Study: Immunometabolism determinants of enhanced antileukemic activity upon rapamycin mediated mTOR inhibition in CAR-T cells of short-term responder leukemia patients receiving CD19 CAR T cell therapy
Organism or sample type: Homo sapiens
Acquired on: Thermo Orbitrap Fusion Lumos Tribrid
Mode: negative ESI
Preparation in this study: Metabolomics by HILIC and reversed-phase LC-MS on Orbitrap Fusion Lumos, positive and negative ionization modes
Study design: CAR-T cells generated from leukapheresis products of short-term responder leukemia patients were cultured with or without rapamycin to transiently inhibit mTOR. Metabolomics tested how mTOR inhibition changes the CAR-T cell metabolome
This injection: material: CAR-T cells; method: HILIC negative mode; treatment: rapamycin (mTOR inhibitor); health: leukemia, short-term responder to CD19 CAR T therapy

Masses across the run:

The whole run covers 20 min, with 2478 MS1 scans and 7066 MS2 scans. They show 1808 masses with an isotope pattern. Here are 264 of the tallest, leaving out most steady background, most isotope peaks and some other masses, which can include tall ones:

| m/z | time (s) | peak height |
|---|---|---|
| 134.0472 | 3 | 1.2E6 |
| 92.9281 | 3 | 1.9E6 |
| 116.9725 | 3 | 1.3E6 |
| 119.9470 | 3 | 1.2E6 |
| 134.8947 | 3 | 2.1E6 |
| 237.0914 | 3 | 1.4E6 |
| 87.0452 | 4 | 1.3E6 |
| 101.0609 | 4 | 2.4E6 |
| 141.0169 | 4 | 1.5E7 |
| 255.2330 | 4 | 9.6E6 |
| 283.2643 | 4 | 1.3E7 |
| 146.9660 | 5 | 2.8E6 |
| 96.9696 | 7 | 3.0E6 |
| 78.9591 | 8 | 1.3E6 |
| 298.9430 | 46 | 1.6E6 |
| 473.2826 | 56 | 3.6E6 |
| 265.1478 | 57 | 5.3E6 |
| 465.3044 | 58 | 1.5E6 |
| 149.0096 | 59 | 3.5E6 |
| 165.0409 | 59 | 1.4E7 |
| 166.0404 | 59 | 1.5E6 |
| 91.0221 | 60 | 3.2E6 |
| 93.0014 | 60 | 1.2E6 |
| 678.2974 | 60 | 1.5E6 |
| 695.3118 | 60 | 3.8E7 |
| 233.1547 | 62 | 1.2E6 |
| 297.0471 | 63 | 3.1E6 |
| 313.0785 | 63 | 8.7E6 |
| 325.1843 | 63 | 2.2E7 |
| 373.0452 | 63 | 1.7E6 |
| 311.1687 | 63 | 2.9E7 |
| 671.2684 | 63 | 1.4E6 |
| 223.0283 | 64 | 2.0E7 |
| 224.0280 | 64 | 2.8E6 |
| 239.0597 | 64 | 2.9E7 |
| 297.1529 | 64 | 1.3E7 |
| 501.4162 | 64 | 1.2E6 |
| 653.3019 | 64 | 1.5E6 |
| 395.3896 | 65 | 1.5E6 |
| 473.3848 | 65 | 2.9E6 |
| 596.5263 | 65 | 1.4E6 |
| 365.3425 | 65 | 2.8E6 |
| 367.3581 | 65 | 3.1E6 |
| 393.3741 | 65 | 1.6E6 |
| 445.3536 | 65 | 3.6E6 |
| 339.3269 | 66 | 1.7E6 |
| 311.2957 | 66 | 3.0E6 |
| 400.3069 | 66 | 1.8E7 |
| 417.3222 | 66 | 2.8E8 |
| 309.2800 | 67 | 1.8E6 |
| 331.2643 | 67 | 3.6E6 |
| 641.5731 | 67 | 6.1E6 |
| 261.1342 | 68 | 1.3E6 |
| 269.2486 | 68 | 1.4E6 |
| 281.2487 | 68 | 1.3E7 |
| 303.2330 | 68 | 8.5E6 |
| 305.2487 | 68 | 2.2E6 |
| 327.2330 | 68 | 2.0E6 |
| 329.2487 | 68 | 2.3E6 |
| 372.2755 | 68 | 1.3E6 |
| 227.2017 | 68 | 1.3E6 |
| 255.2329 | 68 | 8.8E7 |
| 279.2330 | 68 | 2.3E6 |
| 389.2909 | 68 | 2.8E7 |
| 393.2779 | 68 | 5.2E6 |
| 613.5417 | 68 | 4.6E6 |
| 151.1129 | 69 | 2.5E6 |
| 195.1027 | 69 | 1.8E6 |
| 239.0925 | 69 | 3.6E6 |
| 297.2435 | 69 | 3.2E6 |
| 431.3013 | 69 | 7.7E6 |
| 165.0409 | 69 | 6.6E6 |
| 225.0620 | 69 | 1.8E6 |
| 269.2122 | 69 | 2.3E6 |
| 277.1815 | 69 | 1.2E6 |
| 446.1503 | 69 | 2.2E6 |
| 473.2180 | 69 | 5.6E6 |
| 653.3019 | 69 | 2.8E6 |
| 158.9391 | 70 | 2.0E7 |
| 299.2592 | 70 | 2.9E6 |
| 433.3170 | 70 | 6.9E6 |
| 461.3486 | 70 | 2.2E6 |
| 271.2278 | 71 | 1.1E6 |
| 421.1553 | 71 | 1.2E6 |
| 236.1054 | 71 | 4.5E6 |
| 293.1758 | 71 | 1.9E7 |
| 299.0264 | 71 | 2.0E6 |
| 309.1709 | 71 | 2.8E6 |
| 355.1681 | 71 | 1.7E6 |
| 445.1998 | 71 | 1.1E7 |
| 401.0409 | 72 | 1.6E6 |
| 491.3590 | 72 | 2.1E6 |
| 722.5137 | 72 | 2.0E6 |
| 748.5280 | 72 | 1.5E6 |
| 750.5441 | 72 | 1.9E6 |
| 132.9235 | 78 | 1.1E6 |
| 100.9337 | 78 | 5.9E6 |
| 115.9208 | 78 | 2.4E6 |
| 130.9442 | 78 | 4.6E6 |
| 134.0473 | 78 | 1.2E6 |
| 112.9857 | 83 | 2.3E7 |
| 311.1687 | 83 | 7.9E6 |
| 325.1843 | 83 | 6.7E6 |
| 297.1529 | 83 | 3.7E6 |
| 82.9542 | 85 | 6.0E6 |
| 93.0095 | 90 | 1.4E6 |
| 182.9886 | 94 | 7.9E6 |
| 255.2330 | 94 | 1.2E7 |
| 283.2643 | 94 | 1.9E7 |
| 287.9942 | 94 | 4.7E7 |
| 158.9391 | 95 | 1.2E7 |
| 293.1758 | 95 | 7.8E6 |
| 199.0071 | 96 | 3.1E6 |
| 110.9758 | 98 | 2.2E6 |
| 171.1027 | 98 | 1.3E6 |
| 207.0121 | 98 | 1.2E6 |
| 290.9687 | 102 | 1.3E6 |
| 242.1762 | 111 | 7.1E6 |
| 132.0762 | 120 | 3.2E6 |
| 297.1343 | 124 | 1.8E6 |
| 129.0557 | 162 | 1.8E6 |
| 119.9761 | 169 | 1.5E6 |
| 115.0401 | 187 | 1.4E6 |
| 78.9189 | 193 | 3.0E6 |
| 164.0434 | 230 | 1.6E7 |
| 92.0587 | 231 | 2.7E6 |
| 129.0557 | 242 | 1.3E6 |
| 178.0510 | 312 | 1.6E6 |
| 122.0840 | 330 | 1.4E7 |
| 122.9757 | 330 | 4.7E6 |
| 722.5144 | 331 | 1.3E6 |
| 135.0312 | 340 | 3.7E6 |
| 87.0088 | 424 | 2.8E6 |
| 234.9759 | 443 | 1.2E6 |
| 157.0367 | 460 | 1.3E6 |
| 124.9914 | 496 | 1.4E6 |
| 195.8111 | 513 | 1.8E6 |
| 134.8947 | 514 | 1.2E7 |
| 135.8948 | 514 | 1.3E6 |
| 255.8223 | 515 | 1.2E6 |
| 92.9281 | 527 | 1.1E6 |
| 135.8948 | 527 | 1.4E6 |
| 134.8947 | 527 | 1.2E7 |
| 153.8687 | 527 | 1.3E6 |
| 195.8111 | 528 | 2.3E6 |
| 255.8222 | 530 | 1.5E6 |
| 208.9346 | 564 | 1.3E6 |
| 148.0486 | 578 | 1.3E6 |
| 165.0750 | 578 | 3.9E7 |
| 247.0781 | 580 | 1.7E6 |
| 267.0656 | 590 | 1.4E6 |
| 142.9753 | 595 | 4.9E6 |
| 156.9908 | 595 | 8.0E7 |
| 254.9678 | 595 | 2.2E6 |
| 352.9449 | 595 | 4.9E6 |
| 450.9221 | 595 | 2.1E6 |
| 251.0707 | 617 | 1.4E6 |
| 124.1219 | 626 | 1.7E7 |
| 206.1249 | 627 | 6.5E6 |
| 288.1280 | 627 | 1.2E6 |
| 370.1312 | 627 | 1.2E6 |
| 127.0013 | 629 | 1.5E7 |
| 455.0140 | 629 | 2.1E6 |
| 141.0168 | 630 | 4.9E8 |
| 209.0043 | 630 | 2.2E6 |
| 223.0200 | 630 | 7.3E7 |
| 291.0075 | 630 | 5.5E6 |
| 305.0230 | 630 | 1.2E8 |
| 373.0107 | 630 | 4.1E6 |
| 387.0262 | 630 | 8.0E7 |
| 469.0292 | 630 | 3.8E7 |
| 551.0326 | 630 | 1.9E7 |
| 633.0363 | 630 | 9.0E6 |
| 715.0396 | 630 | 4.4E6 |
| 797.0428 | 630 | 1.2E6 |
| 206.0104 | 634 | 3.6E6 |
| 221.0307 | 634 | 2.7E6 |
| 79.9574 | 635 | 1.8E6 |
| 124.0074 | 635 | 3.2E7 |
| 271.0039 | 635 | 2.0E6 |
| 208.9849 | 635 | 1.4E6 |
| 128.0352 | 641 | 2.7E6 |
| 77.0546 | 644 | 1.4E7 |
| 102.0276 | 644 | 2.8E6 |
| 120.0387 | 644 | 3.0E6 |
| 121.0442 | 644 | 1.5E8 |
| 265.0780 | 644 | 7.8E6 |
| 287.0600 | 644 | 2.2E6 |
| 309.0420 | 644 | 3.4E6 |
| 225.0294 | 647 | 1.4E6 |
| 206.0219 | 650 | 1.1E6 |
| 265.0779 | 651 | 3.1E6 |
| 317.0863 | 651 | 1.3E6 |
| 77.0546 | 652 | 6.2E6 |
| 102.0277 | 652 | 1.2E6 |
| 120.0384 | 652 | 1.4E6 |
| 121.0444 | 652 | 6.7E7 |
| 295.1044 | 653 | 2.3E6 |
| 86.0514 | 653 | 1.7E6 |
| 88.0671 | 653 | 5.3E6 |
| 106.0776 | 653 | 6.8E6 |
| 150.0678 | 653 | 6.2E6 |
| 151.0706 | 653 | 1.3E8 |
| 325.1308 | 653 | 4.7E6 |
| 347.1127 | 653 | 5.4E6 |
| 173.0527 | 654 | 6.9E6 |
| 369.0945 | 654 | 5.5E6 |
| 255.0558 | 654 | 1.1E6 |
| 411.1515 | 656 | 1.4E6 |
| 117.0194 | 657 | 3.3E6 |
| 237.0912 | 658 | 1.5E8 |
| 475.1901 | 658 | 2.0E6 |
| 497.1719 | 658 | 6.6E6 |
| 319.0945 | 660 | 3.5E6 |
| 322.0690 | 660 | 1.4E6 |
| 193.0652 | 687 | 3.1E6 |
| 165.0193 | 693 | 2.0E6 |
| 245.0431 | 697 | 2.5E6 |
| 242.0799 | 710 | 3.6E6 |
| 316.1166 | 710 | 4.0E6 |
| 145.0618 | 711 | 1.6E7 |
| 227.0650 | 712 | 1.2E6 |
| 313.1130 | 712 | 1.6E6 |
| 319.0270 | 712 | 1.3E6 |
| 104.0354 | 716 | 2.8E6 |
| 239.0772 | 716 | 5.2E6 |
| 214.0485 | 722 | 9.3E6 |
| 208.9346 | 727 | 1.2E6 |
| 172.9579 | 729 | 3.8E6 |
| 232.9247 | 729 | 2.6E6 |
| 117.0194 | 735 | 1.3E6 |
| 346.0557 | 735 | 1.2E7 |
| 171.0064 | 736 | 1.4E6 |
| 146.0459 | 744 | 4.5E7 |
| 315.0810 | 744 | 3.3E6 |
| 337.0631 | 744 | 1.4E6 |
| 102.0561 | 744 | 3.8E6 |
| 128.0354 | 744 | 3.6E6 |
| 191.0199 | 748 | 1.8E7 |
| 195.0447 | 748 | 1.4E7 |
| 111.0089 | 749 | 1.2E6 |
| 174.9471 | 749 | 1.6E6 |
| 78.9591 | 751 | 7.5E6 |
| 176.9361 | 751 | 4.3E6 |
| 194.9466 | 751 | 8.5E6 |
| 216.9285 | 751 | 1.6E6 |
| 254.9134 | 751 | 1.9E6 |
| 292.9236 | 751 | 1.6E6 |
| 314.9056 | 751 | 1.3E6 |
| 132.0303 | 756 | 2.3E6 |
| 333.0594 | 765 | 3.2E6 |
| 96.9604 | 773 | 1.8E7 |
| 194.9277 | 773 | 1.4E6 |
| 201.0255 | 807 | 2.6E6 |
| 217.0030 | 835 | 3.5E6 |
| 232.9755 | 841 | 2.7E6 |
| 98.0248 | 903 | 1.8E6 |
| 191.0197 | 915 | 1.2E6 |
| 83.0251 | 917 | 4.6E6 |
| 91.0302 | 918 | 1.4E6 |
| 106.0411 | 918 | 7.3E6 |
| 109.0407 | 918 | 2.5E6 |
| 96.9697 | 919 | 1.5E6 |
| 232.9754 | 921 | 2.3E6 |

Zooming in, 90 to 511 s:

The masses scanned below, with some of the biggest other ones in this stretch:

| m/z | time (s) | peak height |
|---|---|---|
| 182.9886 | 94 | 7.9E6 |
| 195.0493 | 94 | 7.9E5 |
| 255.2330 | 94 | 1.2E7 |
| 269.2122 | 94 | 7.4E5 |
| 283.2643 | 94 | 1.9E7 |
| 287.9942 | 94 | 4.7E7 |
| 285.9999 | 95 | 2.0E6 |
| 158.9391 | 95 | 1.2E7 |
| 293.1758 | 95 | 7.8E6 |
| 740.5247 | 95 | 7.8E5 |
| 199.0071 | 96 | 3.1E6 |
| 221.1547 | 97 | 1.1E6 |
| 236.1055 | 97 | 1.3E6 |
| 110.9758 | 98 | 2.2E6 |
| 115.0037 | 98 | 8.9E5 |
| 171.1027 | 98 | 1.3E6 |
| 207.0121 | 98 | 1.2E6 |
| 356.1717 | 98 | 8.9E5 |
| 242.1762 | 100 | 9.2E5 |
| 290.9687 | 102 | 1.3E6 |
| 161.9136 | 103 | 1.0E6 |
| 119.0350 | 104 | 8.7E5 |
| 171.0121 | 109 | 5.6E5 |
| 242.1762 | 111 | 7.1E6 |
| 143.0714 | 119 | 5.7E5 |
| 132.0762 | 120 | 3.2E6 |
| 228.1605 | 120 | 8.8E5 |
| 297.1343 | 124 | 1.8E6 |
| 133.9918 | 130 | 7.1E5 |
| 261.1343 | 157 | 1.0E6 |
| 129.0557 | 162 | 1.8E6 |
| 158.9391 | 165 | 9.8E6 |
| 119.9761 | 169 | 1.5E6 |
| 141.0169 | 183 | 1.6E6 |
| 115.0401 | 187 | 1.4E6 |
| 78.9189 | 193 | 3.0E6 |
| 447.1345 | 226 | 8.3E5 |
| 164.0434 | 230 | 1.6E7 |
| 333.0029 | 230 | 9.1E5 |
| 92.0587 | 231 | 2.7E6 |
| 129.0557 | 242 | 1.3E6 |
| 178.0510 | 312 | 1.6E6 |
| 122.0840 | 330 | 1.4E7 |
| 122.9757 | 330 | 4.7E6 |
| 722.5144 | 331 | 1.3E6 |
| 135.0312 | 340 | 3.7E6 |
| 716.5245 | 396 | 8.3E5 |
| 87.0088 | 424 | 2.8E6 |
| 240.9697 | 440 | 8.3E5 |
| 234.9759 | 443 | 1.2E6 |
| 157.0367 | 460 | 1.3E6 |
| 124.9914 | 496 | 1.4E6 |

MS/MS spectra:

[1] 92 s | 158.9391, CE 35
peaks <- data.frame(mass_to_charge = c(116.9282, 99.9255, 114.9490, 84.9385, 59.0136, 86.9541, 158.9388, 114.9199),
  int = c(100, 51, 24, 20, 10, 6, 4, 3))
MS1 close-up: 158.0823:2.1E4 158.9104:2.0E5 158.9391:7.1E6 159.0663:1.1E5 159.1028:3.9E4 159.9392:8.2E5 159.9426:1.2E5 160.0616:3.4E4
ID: Reads as inorganic or metal-containing ion.

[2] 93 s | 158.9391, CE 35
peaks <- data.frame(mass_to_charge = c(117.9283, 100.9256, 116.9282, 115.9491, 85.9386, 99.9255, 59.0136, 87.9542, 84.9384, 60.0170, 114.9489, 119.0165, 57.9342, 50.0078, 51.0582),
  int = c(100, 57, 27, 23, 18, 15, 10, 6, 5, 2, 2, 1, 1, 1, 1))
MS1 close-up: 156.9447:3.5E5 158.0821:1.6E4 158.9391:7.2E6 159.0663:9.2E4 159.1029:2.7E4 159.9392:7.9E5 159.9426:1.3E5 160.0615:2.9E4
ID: Reads as inorganic or metal-containing ion.

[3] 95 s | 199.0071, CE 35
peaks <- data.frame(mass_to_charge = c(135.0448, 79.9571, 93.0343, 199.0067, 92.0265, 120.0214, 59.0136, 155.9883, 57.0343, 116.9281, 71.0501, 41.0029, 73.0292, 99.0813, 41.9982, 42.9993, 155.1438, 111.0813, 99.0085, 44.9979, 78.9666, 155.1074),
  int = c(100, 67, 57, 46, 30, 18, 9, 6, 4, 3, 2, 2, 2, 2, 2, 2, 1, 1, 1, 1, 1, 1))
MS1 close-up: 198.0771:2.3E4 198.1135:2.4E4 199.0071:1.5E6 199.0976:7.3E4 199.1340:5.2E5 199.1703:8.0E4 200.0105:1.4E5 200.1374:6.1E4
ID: The ion is C8H7O4S-. Class: Organooxygen compounds.
Annotated peaks:
59.0136 C2H3O2-
92.0265 C6H4O-•
93.0343 C6H5O-
120.0214 C7H4O2-•
135.0448 C8H7O2-
199.0067 C8H7O4S- (precursor)

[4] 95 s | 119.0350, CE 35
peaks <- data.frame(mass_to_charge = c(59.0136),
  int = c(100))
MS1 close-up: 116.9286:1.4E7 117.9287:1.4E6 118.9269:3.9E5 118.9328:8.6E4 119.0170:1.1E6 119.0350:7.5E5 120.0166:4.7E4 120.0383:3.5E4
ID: The ion is C4H7O4-. Another ion of the same compound would help confirm this. The spectrum may be mixed.
Annotated peaks:
59.0136 C2H3O2-

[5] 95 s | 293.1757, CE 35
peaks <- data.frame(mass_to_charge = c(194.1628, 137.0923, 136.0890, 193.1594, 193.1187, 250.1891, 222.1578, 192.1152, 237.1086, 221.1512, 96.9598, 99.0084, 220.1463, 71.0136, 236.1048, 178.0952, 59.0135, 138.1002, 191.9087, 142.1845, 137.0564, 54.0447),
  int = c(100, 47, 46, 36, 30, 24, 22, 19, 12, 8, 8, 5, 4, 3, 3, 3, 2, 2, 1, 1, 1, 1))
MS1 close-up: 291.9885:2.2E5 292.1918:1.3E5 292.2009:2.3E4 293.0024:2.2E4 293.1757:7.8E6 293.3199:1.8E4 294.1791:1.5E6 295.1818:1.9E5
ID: Ion formula probably C17H25O4-. Much of the strong signal is not assigned to this ion.

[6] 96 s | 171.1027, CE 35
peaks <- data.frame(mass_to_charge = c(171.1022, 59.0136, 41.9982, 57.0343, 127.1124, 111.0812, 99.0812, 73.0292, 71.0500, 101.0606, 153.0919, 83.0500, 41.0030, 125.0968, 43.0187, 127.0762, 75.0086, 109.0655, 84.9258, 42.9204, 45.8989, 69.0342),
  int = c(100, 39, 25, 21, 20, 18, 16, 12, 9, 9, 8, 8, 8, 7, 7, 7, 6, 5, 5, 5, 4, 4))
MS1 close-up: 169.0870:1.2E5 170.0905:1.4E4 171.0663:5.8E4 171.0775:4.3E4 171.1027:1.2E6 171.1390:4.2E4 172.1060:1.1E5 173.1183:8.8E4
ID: The ion is C9H15O3-.
Annotated peaks:
41.0030 C2HO-
43.0187 C2H3O-
57.0343 C3H5O-
59.0136 C2H3O2-
69.0342 C4H5O-
71.0500 C4H7O-
73.0292 C3H5O2-
75.0086 C2H3O3-
83.0500 C5H7O-
99.0812 C6H11O-
101.0606 C5H9O2-
109.0655 C7H9O-
111.0812 C7H11O-
125.0968 C8H13O-
127.0762 C7H11O2-
127.1124 C8H15O-
153.0919 C9H13O2-
171.1022 C9H15O3- (precursor)

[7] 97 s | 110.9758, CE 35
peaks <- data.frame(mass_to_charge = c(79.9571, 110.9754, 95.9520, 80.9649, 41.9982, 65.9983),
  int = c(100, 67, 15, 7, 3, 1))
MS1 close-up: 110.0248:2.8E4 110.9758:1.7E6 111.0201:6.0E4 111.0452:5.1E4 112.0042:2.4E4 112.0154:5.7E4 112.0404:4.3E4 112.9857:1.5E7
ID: [M-H]- of CH4O4S, probably Methyl bisulfate, COS(=O)(=O)O.
Annotated peaks:
80.9649 HO3S-
110.9754 CH3O4S- (precursor)
Candidates for CH4O4S [M-H]-, with the chance of each:
Methyl bisulfate, COS(=O)(=O)O, p=0.81
other, p=0.19

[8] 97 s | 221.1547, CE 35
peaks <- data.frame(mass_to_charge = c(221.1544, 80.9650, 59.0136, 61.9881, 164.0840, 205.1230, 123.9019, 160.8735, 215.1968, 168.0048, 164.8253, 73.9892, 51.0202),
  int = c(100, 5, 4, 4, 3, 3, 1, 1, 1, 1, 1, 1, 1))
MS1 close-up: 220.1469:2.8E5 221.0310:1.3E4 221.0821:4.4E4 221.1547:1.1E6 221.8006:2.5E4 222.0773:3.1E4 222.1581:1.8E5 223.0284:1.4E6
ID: The ion is C14H21O2-.

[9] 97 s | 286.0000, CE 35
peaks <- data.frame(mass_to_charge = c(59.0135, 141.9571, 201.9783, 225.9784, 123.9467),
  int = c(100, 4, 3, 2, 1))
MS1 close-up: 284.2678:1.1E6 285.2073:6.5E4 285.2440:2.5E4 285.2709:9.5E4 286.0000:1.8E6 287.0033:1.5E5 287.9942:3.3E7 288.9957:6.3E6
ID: Formula candidates: C5H10N3O7P2- 0.10. Small ions: 59.0135 C2H3O2-.

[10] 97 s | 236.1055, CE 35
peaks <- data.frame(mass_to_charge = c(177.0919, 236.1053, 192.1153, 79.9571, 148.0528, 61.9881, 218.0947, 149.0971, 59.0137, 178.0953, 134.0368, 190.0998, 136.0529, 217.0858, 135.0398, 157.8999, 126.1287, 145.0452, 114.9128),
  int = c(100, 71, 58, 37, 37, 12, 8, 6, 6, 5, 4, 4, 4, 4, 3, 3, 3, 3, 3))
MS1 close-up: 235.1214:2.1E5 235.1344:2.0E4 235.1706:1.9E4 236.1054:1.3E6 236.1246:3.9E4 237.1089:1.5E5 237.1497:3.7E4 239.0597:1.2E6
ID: Mass differences fit CO2 to 192.1153. Small ions: 59.0137 C2H3O2-.

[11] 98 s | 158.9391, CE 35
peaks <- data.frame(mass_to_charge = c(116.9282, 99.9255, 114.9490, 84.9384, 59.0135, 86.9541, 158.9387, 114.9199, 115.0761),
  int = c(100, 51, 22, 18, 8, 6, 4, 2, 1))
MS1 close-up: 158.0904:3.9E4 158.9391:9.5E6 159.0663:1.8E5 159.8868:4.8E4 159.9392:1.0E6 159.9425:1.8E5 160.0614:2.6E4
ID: Reads as inorganic or metal-containing ion.

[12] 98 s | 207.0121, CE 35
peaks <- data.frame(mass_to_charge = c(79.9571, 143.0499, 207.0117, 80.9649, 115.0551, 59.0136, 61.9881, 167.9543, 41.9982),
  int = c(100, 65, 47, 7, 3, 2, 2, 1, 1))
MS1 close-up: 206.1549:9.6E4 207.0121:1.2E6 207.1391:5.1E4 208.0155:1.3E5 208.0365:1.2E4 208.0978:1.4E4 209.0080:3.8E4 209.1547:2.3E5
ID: [M-H]- of C10H8O3S; best candidate, uncertain: 2-Naphthalenesulfonic acid, O=S(=O)(O)c1ccc2ccccc2c1.
Annotated peaks:
80.9649 HO3S-
143.0499 C10H7O-
207.0117 C10H7O3S- (precursor)
Candidates for C10H8O3S [M-H]-, with the chance of each:
2-Naphthalenesulfonic acid, O=S(=O)(O)c1ccc2ccccc2c1, p=0.58
1-naphthalenesulfonate, O=S(=O)(O)c1cccc2ccccc12, p=0.20
other, p=0.22

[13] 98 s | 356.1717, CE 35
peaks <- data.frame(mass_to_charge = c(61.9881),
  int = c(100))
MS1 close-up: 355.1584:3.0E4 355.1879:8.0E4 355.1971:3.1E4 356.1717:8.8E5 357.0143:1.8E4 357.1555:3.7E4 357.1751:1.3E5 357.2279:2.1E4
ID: The ion is C17H26NO7-. A better scan would help confirm this.

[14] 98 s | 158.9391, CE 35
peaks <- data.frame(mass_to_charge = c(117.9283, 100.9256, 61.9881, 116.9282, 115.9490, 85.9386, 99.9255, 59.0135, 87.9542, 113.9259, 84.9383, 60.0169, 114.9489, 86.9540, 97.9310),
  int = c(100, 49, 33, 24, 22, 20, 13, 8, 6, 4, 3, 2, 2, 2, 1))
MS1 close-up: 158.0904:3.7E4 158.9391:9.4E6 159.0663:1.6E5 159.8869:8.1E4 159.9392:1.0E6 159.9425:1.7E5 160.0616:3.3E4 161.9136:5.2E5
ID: Reads as inorganic or metal-containing ion.

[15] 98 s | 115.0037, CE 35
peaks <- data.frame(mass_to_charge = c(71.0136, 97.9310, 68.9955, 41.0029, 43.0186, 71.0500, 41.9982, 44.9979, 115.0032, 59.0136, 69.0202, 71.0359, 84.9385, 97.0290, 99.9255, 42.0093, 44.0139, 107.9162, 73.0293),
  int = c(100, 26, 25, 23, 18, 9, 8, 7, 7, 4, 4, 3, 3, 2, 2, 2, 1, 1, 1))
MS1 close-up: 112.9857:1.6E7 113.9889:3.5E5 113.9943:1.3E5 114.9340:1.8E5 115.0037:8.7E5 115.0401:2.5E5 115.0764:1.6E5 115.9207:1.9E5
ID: The ion is C4H3O4-.
Annotated peaks:
41.0029 C2HO-
43.0186 C2H3O-
44.9979 CHO2-
59.0136 C2H3O2-
71.0136 C3H3O2-
115.0032 C4H3O4- (precursor)

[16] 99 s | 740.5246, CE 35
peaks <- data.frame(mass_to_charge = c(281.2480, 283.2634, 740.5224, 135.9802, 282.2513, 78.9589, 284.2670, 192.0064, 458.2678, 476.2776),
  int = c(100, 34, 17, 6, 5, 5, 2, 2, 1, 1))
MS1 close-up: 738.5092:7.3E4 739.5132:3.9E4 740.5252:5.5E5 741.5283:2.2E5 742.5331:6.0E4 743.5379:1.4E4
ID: C41H75NO8P-; most likely C41H76NO8P as [M-H]-. No structure assigned. Class: Glycerophospholipids.
Annotated peaks:
78.9589 O3P-
135.9802 C2H3NO4P-
281.2480 C18H33O2-
283.2634 C18H35O2-
740.5224 C41H75NO8P- (precursor)
Candidates for C41H76NO8P [M-H]-, with the chance of each:
CCCCCCCCC=CCCCCCCCC(=O)OC(COC(=O)CCCCCCCCCCCCCCCCC)COP(=O)(O)OCC#N (in silico), p=0.21
other, p=0.79

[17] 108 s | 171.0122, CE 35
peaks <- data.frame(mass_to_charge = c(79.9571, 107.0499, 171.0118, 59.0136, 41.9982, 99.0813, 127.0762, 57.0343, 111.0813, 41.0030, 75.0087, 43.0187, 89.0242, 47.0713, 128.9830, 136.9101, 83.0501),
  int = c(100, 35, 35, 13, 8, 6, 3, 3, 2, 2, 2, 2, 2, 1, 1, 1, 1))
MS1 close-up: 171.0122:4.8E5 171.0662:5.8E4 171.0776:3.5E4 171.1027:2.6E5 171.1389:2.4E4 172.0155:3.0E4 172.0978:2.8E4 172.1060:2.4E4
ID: The ion is C7H7O3S-.
Annotated peaks:
59.0136 C2H3O2-
107.0499 C7H7O-
171.0118 C7H7O3S- (precursor)

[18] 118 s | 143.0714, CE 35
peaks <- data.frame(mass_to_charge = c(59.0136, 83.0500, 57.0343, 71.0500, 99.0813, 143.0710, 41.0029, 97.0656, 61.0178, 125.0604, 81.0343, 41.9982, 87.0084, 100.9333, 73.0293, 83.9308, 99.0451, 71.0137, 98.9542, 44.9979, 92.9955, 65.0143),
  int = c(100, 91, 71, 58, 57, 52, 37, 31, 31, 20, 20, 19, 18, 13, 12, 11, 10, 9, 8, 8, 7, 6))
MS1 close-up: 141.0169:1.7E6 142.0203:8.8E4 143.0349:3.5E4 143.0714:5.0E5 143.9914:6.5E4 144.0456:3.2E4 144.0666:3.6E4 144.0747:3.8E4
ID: The ion is C7H11O3-.
Annotated peaks:
41.0029 C2HO-
44.9979 CHO2-
57.0343 C3H5O-
59.0136 C2H3O2-
71.0137 C3H3O2-
71.0500 C4H7O-
73.0293 C3H5O2-
81.0343 C5H5O-
83.0500 C5H7O-
87.0084 C3H3O3-
97.0656 C6H9O-
99.0451 C5H7O2-
99.0813 C6H11O-
125.0604 C7H9O2-
143.0710 C7H11O3- (precursor)

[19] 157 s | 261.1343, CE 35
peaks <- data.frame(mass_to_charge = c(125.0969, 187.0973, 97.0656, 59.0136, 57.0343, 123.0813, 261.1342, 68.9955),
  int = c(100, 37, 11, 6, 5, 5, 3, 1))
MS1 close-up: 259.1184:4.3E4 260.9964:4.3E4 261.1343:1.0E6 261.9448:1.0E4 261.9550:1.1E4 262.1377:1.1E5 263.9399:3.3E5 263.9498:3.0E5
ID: The ion is C12H21O6-. Class: Hydroxy acids and derivatives.
Annotated peaks:
57.0343 C3H5O-
59.0136 C2H3O2-
97.0656 C6H9O-
123.0813 C8H11O-
125.0969 C8H13O-
187.0973 C9H15O4-
261.1342 C12H21O6- (precursor)

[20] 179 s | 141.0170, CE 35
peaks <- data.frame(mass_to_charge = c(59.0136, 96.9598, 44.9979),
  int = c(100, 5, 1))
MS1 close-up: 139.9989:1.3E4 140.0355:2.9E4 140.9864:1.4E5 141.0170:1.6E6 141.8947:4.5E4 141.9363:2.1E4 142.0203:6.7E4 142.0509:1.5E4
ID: The ion is C4H6NaO4-. Another ion of the same compound would help confirm this.
Annotated peaks:
59.0136 C2H3O2-

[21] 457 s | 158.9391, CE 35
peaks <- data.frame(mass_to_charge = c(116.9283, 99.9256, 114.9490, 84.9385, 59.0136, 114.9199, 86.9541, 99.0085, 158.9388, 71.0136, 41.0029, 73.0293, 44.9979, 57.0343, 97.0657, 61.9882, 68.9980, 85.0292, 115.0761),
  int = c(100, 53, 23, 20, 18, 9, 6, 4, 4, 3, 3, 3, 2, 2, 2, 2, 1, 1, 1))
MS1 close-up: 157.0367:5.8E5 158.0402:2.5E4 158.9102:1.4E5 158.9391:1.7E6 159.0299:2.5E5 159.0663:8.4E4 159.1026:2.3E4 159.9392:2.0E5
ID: Reads as inorganic or metal-containing ion.

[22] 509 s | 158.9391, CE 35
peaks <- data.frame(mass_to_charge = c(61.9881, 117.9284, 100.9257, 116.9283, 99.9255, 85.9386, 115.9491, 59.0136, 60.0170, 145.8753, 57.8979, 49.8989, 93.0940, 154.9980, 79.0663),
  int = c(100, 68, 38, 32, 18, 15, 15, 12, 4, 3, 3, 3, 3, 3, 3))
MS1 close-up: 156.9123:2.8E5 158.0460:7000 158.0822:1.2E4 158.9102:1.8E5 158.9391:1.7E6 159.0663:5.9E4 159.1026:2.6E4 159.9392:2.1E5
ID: Reads as inorganic or metal-containing ion.

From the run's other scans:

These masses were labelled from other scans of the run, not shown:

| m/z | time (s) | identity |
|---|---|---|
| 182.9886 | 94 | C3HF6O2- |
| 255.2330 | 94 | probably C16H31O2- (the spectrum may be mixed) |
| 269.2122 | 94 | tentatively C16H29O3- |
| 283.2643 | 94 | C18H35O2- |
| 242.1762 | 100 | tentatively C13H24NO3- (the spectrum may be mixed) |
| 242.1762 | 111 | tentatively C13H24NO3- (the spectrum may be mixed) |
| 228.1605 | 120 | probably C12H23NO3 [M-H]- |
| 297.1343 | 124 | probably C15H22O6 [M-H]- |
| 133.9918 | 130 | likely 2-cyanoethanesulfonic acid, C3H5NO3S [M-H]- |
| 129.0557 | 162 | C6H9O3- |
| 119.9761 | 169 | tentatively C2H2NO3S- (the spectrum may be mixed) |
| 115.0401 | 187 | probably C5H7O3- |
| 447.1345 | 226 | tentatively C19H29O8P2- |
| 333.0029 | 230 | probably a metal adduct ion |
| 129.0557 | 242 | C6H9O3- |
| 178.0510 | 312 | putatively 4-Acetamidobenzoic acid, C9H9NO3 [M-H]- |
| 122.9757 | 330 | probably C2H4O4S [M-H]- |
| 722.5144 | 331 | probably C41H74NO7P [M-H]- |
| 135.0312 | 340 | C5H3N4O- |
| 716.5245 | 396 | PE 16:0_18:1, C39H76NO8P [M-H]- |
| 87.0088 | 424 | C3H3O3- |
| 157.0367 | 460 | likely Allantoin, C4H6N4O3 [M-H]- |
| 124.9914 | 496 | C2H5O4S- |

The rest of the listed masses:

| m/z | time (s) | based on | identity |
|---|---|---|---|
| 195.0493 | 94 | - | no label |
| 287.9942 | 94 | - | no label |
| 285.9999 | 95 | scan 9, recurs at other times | no label (perhaps background, or a peak's tail) |
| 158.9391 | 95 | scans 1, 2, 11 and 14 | probably an inorganic or metal-containing ion |
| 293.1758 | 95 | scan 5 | tentatively C17H25O4- (the spectrum may be mixed) |
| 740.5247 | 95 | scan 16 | probably C41H76NO8P [M-H]- |
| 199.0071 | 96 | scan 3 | C8H7O4S- |
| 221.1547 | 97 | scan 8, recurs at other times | probably C14H21O2- (perhaps background, or a peak's tail) |
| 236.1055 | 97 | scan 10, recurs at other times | no label (perhaps background, or a peak's tail) |
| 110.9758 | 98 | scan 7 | likely Methyl bisulfate, CH4O4S [M-H]- |
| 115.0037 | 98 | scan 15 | C4H3O4- |
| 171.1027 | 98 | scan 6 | C9H15O3- |
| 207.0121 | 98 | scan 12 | tentatively 2-Naphthalenesulfonic acid, C10H8O3S [M-H]-, usually a lab contaminant |
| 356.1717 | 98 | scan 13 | probably C17H26NO7- |
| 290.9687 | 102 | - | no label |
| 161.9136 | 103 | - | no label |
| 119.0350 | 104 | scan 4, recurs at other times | probably C4H7O4- (the spectrum may be mixed) (perhaps background, or a peak's tail) |
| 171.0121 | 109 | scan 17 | C7H7O3S- |
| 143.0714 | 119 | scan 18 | C7H11O3- |
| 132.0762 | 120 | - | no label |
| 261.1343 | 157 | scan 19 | C12H21O6- |
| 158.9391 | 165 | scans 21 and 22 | probably an inorganic or metal-containing ion |
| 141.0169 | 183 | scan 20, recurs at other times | probably C4H6NaO4- (perhaps background, or a peak's tail) |
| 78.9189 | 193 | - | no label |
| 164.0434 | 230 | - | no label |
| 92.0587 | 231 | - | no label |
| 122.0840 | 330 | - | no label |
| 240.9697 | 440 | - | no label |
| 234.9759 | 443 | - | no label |